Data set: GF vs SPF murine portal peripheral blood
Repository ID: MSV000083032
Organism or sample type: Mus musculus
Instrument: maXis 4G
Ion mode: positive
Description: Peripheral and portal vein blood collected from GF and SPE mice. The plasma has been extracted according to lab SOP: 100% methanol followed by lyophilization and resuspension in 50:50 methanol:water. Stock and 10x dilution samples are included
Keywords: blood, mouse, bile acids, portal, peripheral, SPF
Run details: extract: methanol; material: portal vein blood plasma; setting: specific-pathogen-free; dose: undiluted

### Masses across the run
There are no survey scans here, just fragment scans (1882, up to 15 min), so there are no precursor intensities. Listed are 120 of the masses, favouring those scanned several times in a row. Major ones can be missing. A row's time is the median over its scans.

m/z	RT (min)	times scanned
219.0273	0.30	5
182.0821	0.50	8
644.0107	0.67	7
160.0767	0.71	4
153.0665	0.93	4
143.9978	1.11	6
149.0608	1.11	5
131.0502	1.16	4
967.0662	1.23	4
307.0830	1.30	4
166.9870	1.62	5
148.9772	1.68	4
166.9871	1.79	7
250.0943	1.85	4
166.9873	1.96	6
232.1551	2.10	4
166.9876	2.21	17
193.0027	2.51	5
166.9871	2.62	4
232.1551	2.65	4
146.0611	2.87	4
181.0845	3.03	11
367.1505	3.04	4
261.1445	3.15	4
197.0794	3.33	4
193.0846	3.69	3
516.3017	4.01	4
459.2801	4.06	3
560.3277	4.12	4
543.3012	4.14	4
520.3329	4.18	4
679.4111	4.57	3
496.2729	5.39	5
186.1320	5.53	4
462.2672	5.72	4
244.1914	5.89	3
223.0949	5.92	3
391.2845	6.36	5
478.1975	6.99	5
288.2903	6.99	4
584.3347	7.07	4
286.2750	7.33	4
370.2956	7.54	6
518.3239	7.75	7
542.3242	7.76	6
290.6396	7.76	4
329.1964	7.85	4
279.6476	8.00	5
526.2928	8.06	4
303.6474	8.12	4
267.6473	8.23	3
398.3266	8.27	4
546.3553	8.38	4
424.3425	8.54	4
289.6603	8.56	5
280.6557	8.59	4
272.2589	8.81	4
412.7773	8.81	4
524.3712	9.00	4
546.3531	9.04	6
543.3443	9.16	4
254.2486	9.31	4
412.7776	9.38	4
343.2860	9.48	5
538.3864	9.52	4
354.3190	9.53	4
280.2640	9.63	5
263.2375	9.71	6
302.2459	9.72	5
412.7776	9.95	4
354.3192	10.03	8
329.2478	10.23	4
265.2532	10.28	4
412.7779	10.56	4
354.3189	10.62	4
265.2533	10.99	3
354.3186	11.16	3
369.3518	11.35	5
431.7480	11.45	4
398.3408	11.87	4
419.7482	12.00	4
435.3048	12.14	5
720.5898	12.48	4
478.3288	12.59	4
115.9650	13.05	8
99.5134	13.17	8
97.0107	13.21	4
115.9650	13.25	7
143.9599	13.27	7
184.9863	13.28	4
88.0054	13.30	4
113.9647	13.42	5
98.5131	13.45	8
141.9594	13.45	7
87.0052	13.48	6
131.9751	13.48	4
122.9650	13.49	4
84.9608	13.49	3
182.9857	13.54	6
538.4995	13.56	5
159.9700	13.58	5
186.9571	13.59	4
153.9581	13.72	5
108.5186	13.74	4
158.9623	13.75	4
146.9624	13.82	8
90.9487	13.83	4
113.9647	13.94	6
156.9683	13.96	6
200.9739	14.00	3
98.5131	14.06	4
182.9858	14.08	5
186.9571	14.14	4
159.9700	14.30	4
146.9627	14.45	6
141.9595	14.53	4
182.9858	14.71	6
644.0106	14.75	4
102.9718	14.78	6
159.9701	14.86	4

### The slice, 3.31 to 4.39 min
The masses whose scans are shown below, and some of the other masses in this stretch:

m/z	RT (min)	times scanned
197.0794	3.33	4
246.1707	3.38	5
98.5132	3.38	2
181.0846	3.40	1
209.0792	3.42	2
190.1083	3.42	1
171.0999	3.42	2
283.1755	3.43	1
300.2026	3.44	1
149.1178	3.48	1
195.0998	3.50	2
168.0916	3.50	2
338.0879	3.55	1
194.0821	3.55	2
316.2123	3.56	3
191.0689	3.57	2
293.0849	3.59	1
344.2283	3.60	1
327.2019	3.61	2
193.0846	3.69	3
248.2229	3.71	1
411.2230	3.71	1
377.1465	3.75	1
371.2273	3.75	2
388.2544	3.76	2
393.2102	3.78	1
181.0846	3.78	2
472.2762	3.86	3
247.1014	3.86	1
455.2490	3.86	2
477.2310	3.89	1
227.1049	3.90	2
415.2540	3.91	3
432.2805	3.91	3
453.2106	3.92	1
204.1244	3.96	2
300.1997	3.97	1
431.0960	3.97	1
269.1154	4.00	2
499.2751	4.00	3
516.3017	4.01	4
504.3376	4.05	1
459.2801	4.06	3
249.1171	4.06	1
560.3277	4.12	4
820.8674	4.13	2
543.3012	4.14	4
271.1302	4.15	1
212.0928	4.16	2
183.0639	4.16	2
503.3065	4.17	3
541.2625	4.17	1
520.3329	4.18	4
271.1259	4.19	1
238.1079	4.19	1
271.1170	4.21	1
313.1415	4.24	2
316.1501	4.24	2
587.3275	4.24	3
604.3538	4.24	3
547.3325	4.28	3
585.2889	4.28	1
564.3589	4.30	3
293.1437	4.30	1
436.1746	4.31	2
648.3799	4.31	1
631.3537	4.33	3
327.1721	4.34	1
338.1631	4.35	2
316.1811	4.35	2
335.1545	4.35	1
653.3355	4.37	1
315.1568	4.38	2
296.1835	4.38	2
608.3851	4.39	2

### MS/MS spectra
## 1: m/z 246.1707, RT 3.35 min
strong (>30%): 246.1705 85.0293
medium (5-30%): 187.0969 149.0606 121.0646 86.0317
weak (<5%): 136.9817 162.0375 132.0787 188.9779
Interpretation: Ion formula C12H24NO4+; adduct and structure open. (p = 0.92).
Annotated peaks:
  85.0293 C4H5O2+
  121.0646 C8H9O+
  187.0969 C9H15O4+
  246.1705 C12H24NO4+ precursor

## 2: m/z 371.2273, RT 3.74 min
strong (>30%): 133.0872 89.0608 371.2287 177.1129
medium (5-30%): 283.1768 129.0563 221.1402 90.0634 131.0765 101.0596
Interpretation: Likely Octaethylene glycol, OCCOCCOCCOCCOCCOCCOCCOCCO (C16H34O9, [M+H]+). (p = 0.85).
Chance of each structure for C16H34O9 [M+H]+:
  Octaethylene glycol, OCCOCCOCCOCCOCCOCCOCCOCCO (0.85)
  something else (0.15)
Annotated peaks:
  89.0608 C4H9O2+
  101.0596 C5H9O2+
  129.0563 C6H9O3+
  133.0872 C6H13O3+
  177.1129 C8H17O4+
  221.1402 C10H21O5+
  283.1768 C12H27O7+
  371.2287 C16H35O9+ precursor

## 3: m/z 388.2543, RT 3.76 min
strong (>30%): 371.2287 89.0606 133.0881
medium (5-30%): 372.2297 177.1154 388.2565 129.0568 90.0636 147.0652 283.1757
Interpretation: Elutes with scan 2, and the two masses fit one molecule, C16H34O9, as [M+H]+ there and [M+NH4]+ here. Likely Octaethylene glycol, OCCOCCOCCOCCOCCOCCOCCOCCO (C16H34O9, [M+NH4]+). A better scan would help confirm this. (p = 0.79).
Chance of each structure for C16H34O9 [M+NH4]+:
  Octaethylene glycol, OCCOCCOCCOCCOCCOCCOCCOCCO (0.79)
  something else (0.21)
Annotated peaks:
  89.0606 C4H9O2+
  147.0652 C6H11O4+
  177.1154 C11H15NO+•
  371.2287 C16H35O9+
  388.2565 C16H38NO9+ precursor

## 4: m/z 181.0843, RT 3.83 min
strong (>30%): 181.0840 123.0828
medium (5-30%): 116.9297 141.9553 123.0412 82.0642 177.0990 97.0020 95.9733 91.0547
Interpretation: Likely inorganic or metal-containing ion. A better scan would help confirm this. (p = 0.66)

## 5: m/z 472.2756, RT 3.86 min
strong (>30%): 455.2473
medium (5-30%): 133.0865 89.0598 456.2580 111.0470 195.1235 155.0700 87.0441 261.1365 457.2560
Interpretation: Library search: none. No confident formula. Small ions: 133.0865 C6H13O3+, 89.0598 C4H9O2+, 87.0441 C4H7O2+.

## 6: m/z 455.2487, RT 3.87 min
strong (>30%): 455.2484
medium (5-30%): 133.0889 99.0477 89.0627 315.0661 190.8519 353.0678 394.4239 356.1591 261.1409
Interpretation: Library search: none. No confident formula.

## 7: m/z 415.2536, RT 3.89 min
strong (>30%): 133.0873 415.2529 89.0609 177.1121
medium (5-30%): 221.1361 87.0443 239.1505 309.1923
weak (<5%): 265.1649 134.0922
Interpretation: Level 2: Nonaethylene glycol | C18H38O10 | [M+H]+ | OCCOCCOCCOCCOCCOCCOCCOCCOCCO.
Annotated peaks:
  87.0443 C4H7O2+
  89.0609 C4H9O2+
  133.0873 C6H13O3+
  239.1505 C10H23O6+
  309.1923 C14H29O7+
  415.2529 C18H39O10+ precursor

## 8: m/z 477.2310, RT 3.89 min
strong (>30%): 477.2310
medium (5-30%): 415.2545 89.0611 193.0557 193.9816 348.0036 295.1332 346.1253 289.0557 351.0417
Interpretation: Tentative composition C20H38NaO11+. Another ion of the same compound would help confirm this.

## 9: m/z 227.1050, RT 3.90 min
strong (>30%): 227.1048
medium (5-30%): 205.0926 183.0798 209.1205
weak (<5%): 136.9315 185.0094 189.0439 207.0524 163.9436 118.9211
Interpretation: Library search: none. No confident formula.

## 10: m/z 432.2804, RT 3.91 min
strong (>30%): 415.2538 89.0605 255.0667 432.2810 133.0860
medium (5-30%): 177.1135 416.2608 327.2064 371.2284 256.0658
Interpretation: Elutes with scan 7, and together they fit one molecule, C18H38O10, as [M+H]+ there and [M+NH4]+ here. So this ion is probably C18H42NO10+.

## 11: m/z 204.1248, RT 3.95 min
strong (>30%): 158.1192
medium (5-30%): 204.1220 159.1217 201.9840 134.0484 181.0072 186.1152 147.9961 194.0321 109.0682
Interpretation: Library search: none. No confident formula. Precursor loses H2O to 186.1152, CH2O2 to 158.1192. Small ions: 158.1192 C8H16NO2+.

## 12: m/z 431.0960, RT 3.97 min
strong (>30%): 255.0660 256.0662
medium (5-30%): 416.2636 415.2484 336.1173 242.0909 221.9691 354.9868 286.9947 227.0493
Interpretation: Tentative composition C21H19O10+. A better scan would help confirm this. Some main peaks are unassigned, so the spectrum may be mixed.

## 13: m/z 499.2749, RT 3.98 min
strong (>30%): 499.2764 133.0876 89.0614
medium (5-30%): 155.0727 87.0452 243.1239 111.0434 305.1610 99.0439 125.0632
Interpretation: Tentative composition C22H43O12+. A better scan would help confirm this.

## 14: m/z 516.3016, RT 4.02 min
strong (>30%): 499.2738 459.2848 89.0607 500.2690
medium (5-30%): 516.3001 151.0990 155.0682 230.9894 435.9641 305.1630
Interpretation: Tentative composition C22H46NO12+. A better scan would help confirm this. Some main peaks are unassigned, so the spectrum may be mixed.

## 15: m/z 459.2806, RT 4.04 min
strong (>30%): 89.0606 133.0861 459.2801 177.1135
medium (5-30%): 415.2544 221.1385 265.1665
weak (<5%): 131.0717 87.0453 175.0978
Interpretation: decaethylene glycol, C20H42O11, [M+H]+, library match (level 2). SMILES OCCOCCOCCOCCOCCOCCOCCOCCOCCOCCO No standard was run, so an isomer is possible.
Annotated peaks:
  87.0453 C4H7O2+
  89.0606 C4H9O2+
  131.0717 C6H11O3+
  133.0861 C6H13O3+
  175.0978 C8H15O4+
  177.1135 C8H17O4+
  265.1665 C12H25O6+
  459.2801 C20H43O11+ precursor

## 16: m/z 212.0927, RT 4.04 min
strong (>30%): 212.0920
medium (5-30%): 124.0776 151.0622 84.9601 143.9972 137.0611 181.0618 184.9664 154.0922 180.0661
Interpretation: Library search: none. No confident formula. Precursor loses C2H5NO2 to 137.0611. Small ions: 151.0622 C6H7N4O+, 137.0611 C8H9O2+.

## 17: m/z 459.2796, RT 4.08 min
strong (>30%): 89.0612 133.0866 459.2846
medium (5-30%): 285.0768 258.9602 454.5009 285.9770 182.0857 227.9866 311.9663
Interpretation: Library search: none. No confident formula. Small ions: 133.0866 C6H13O3+.

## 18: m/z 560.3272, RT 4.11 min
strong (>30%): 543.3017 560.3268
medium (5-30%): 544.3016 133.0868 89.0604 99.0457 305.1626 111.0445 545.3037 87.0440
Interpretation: Ion formula C24H50NO13+; adduct and structure open.

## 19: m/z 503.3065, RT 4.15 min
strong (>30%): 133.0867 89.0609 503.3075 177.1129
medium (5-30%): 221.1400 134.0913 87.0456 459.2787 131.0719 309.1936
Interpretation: undecaethylene glycol, C22H46O12, [M+H]+, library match (level 2). SMILES OCCOCCOCCOCCOCCOCCOCCOCCOCCOCCOCCO.
Annotated peaks:
  89.0609 C4H9O2+
  131.0719 C6H11O3+
  133.0867 C6H13O3+
  177.1129 C8H17O4+
  221.1400 C10H21O5+
  503.3075 C22H47O12+ precursor

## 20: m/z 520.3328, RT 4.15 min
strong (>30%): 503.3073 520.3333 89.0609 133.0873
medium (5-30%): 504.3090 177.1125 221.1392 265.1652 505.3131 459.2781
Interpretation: Comes out with scan 19, and the two masses fit one molecule, C22H46O12, as [M+H]+ there and [M+NH4]+ here. That would make the ion C22H50NO12+.

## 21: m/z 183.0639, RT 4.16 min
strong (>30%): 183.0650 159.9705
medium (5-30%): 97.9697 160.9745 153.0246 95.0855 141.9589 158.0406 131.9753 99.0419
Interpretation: Likely inorganic or metal-containing ion. A better scan would help confirm this. (p = 0.78)

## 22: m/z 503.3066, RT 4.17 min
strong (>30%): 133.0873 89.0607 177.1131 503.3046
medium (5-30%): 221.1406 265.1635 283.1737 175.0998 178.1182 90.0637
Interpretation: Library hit: undecaethylene glycol; C22H46O12; [M+H]+; C(COCCOCCOCCOCCOCCOCCOCCO)OCCOCCOCCO.
Annotated peaks:
  89.0607 C4H9O2+
  133.0873 C6H13O3+
  177.1131 C8H17O4+
  221.1406 C10H21O5+
  503.3046 C22H47O12+ precursor

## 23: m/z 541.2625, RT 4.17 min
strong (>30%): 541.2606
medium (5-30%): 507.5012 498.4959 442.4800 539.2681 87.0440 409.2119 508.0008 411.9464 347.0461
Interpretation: Comes out with scan 19, and together they fit one molecule, C22H46O12, as [M+H]+ there and [M+K]+ here. From this scan alone: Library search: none. No confident formula. Small ions: 87.0440 C4H7O2+.

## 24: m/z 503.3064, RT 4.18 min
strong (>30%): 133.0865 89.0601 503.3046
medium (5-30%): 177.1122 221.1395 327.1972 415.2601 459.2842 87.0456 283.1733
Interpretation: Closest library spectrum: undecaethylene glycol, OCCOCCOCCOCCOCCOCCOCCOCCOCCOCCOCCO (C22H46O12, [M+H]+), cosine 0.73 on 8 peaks; too weak to name it. No confident formula. Small ions: 133.0865 C6H13O3+, 89.0601 C4H9O2+.

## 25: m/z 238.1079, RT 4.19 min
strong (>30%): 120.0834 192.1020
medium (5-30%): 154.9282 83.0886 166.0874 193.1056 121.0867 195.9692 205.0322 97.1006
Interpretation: Ion C12H16NO4+, likely [M+H]+ of C12H15NO4; structure open. Some main peaks are unassigned, so the spectrum may be mixed.

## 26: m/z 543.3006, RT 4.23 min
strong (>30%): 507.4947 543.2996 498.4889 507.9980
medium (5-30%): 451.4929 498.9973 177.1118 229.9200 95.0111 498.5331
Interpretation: Tentative composition C24H47O13+. A better scan would help confirm this. Some main peaks are unassigned, so the spectrum may be mixed.

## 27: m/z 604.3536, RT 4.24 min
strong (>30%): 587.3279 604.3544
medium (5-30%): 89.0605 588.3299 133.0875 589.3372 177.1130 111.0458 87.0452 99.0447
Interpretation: Ion formula C26H54NO14+; adduct and structure open. A better scan would help confirm this.

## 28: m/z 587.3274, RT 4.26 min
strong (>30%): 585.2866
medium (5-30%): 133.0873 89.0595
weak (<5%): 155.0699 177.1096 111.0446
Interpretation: Tentative composition C26H51O14+. A better scan would help confirm this. Some main peaks are unassigned, so the spectrum may be mixed.

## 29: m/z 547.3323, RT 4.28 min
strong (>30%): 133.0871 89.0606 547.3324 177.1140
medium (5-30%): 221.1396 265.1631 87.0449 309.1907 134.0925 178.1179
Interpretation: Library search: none. No confident formula. Small ions: 133.0871 C6H13O3+, 89.0606 C4H9O2+, 87.0449 C4H7O2+.

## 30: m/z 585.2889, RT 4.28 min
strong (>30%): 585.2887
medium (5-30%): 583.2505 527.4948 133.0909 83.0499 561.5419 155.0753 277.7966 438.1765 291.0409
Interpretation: Tentative composition C24H50KO13+. Another ion of the same compound would help confirm this.

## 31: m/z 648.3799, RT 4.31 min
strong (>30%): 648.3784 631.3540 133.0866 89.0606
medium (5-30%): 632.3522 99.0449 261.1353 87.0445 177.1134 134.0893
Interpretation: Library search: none. No confident formula. Small ions: 133.0866 C6H13O3+, 99.0449 C5H7O2+, 89.0606 C4H9O2+, 87.0445 C4H7O2+.

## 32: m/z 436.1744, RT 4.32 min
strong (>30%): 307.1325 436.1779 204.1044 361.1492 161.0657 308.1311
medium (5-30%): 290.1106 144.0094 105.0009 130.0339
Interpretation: Ion formula C17H30N3O8S+; adduct and structure open. A better scan would help confirm this.

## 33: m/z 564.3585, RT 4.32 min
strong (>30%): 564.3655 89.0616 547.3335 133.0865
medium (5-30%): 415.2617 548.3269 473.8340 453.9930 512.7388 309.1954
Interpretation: Tentative composition C24H54NO13+. Some main peaks are unassigned, so the spectrum may be mixed.

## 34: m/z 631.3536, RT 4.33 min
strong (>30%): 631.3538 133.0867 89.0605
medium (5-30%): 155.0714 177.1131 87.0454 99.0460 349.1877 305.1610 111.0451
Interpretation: Ion C28H55O15+, likely [M+H]+ of C28H54O15; structure open. (p = 0.74).
Chance of each structure for C28H54O15 [M+H]+:
  OCCOCCOCCOCCOCCOCCOC1COC2C(OCCOCCOCCOCCOCCO)COC12 (in silico) (0.05)
  O=C(O)CCCCC(=O)OCCOCCOCCOCCOCCOCCOCCOCCOCCOCCOCCO (0.04)
  O=C(CCCCC(=O)OCCOCCOCCOCCOCCOCCO)OCCOCCOCCOCCOCCO (in silico) (0.03)
  something else (0.88)
Annotated peaks:
  87.0454 C4H7O2+
  89.0605 C4H9O2+
  111.0451 C6H7O2+
  133.0867 C6H13O3+
  155.0714 C8H11O3+
  177.1131 C8H17O4+
  305.1610 C14H25O7+
  349.1877 C16H29O8+
  631.3538 C28H55O15+ precursor

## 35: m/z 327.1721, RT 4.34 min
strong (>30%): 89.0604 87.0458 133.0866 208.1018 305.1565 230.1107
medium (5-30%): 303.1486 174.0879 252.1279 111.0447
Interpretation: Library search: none. No confident formula. Small ions: 133.0866 C6H13O3+, 111.0447 C6H7O2+, 89.0604 C4H9O2+.

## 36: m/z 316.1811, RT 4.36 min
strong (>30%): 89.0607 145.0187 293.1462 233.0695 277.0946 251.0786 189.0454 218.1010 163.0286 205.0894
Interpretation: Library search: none. No confident formula. Small ions: 89.0607 C4H9O2+.

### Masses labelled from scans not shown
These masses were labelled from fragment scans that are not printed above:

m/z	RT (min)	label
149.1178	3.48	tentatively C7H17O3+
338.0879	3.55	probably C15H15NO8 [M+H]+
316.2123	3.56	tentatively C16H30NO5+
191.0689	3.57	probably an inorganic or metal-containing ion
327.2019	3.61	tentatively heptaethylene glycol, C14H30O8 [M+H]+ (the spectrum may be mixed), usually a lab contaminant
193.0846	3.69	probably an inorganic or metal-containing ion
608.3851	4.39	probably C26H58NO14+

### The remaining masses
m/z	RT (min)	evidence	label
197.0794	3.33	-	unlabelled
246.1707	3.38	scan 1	C12H24NO4+
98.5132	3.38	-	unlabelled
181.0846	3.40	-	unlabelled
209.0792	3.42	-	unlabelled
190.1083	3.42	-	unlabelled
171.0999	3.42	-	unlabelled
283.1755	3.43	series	probably an ethoxylated polymer, one of a series with steps of C2H4O
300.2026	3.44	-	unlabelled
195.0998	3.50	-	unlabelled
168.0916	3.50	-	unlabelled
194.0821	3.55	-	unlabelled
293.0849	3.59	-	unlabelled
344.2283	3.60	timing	probably [M+NH4]+ of the molecule that gives 327.2019 (tentatively heptaethylene glycol), usually a lab contaminant
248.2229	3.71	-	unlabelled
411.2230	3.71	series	probably an ethoxylated polymer, one of a series with steps of C2H4O
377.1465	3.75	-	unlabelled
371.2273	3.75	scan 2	likely Octaethylene glycol, C16H34O9 [M+H]+, usually a lab contaminant
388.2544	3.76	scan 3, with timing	probably [M+NH4]+ of the molecule that gives 371.2273 (likely Octaethylene glycol), usually a lab contaminant
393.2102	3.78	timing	probably [M+Na]+ of the molecule that gives 371.2273 (likely Octaethylene glycol), usually a lab contaminant
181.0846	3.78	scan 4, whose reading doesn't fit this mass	unlabelled
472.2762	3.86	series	probably an ethoxylated polymer, one of a series with steps of C2H4O
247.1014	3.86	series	probably an ethoxylated polymer, one of a series with steps of C2H4O
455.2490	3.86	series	probably an ethoxylated polymer, one of a series with steps of C2H4O
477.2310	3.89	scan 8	tentatively C20H38NaO11+
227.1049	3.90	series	probably an ethoxylated polymer, one of a series with steps of C2H4O
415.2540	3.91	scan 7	putatively Nonaethylene glycol, C18H38O10 [M+H]+, usually a lab contaminant
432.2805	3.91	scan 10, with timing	probably [M+NH4]+ of the molecule that gives 415.2540 (putatively Nonaethylene glycol), usually a lab contaminant
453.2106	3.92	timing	probably [M+K]+ of the molecule that gives 415.2540 (putatively Nonaethylene glycol), usually a lab contaminant
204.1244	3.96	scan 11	unlabelled
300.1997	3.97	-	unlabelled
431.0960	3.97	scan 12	tentatively C21H19O10+ (the spectrum may be mixed)
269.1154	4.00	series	probably an ethoxylated polymer, one of a series with steps of C2H4O
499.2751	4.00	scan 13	tentatively C22H43O12+, in a PEG-type series, so probably a contaminant
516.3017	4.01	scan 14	tentatively C22H46NO12+ (the spectrum may be mixed), in a PEG-type series, so probably a contaminant
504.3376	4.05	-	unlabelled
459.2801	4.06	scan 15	putatively decaethylene glycol, C20H42O11 [M+H]+, usually a lab contaminant
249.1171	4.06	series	probably an ethoxylated polymer, one of a series with steps of C2H4O
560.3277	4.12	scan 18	probably C24H50NO13+, in a PEG-type series, so probably a contaminant
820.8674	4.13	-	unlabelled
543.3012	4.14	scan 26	tentatively C24H47O13+ (the spectrum may be mixed), in a PEG-type series, so probably a contaminant
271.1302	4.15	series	probably an ethoxylated polymer, one of a series with steps of C2H4O
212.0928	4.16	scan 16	unlabelled
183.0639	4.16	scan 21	probably an inorganic or metal-containing ion
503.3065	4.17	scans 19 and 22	putatively undecaethylene glycol, C22H46O12 [M+H]+, usually a lab contaminant
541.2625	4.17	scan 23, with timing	probably [M+K]+ of the molecule that gives 503.3065 (putatively undecaethylene glycol), usually a lab contaminant
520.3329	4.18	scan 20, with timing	probably [M+NH4]+ of the molecule that gives 503.3065 (putatively undecaethylene glycol), usually a lab contaminant
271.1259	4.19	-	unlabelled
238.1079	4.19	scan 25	probably C12H15NO4 [M+H]+ (the spectrum may be mixed)
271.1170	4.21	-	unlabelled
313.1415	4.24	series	probably an ethoxylated polymer, one of a series with steps of C2H4O
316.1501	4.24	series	probably an ethoxylated polymer, one of a series with steps of C2H4O
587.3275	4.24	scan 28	tentatively C26H51O14+ (the spectrum may be mixed), in a PEG-type series, so probably a contaminant
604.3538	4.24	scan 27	probably C26H54NO14+, in a PEG-type series, so probably a contaminant
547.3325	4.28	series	probably an ethoxylated polymer, one of a series with steps of C2H4O
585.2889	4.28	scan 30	tentatively C24H50KO13+
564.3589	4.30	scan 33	tentatively C24H54NO13+ (the spectrum may be mixed)
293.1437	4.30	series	probably an ethoxylated polymer, one of a series with steps of C2H4O
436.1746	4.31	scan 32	probably C17H30N3O8S+
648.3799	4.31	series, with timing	probably [M+NH4]+ of the molecule that gives 631.3537 (C28H54O15), in a PEG-type series, so probably a contaminant
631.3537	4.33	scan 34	probably C28H54O15 [M+H]+, in a PEG-type series, so probably a contaminant
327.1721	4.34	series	probably an ethoxylated polymer, one of a series with steps of C2H4O
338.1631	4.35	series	probably an ethoxylated polymer, one of a series with steps of C2H4O
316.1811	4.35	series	probably an ethoxylated polymer, one of a series with steps of C2H4O
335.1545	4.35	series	probably an ethoxylated polymer, one of a series with steps of C2H4O
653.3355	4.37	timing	probably [M+Na]+ of the molecule that gives 631.3537 (C28H54O15), in a PEG-type series, so probably a contaminant
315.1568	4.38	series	probably an ethoxylated polymer, one of a series with steps of C2H4O
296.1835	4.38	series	probably an ethoxylated polymer, one of a series with steps of C2H4O

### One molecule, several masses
- At 3.61 min, 2 masses probably come from one molecule, tentatively heptaethylene glycol (C14H30O8), usually a lab contaminant: 327.2019 [M+H]+ and 344.2283 [M+NH4]+.
- At 3.75 min, 3 masses probably come from one molecule, likely Octaethylene glycol (C16H34O9), usually a lab contaminant: 371.2273 [M+H]+, 393.2102 [M+Na]+ and 388.2544 [M+NH4]+.
- At 3.91 min, 3 masses probably come from one molecule, putatively Nonaethylene glycol (C18H38O10), usually a lab contaminant: 415.2540 [M+H]+, 432.2805 [M+NH4]+ and 453.2106 [M+K]+.
- At 4.17 min, 3 masses probably come from one molecule, putatively undecaethylene glycol (C22H46O12), usually a lab contaminant: 503.3065 [M+H]+, 520.3329 [M+NH4]+ and 541.2625 [M+K]+.
- At 4.33 min, 3 masses probably come from one molecule, C28H54O15, in a PEG-type series, so probably a contaminant: 631.3537 [M+H]+, 653.3355 [M+Na]+ and 648.3799 [M+NH4]+.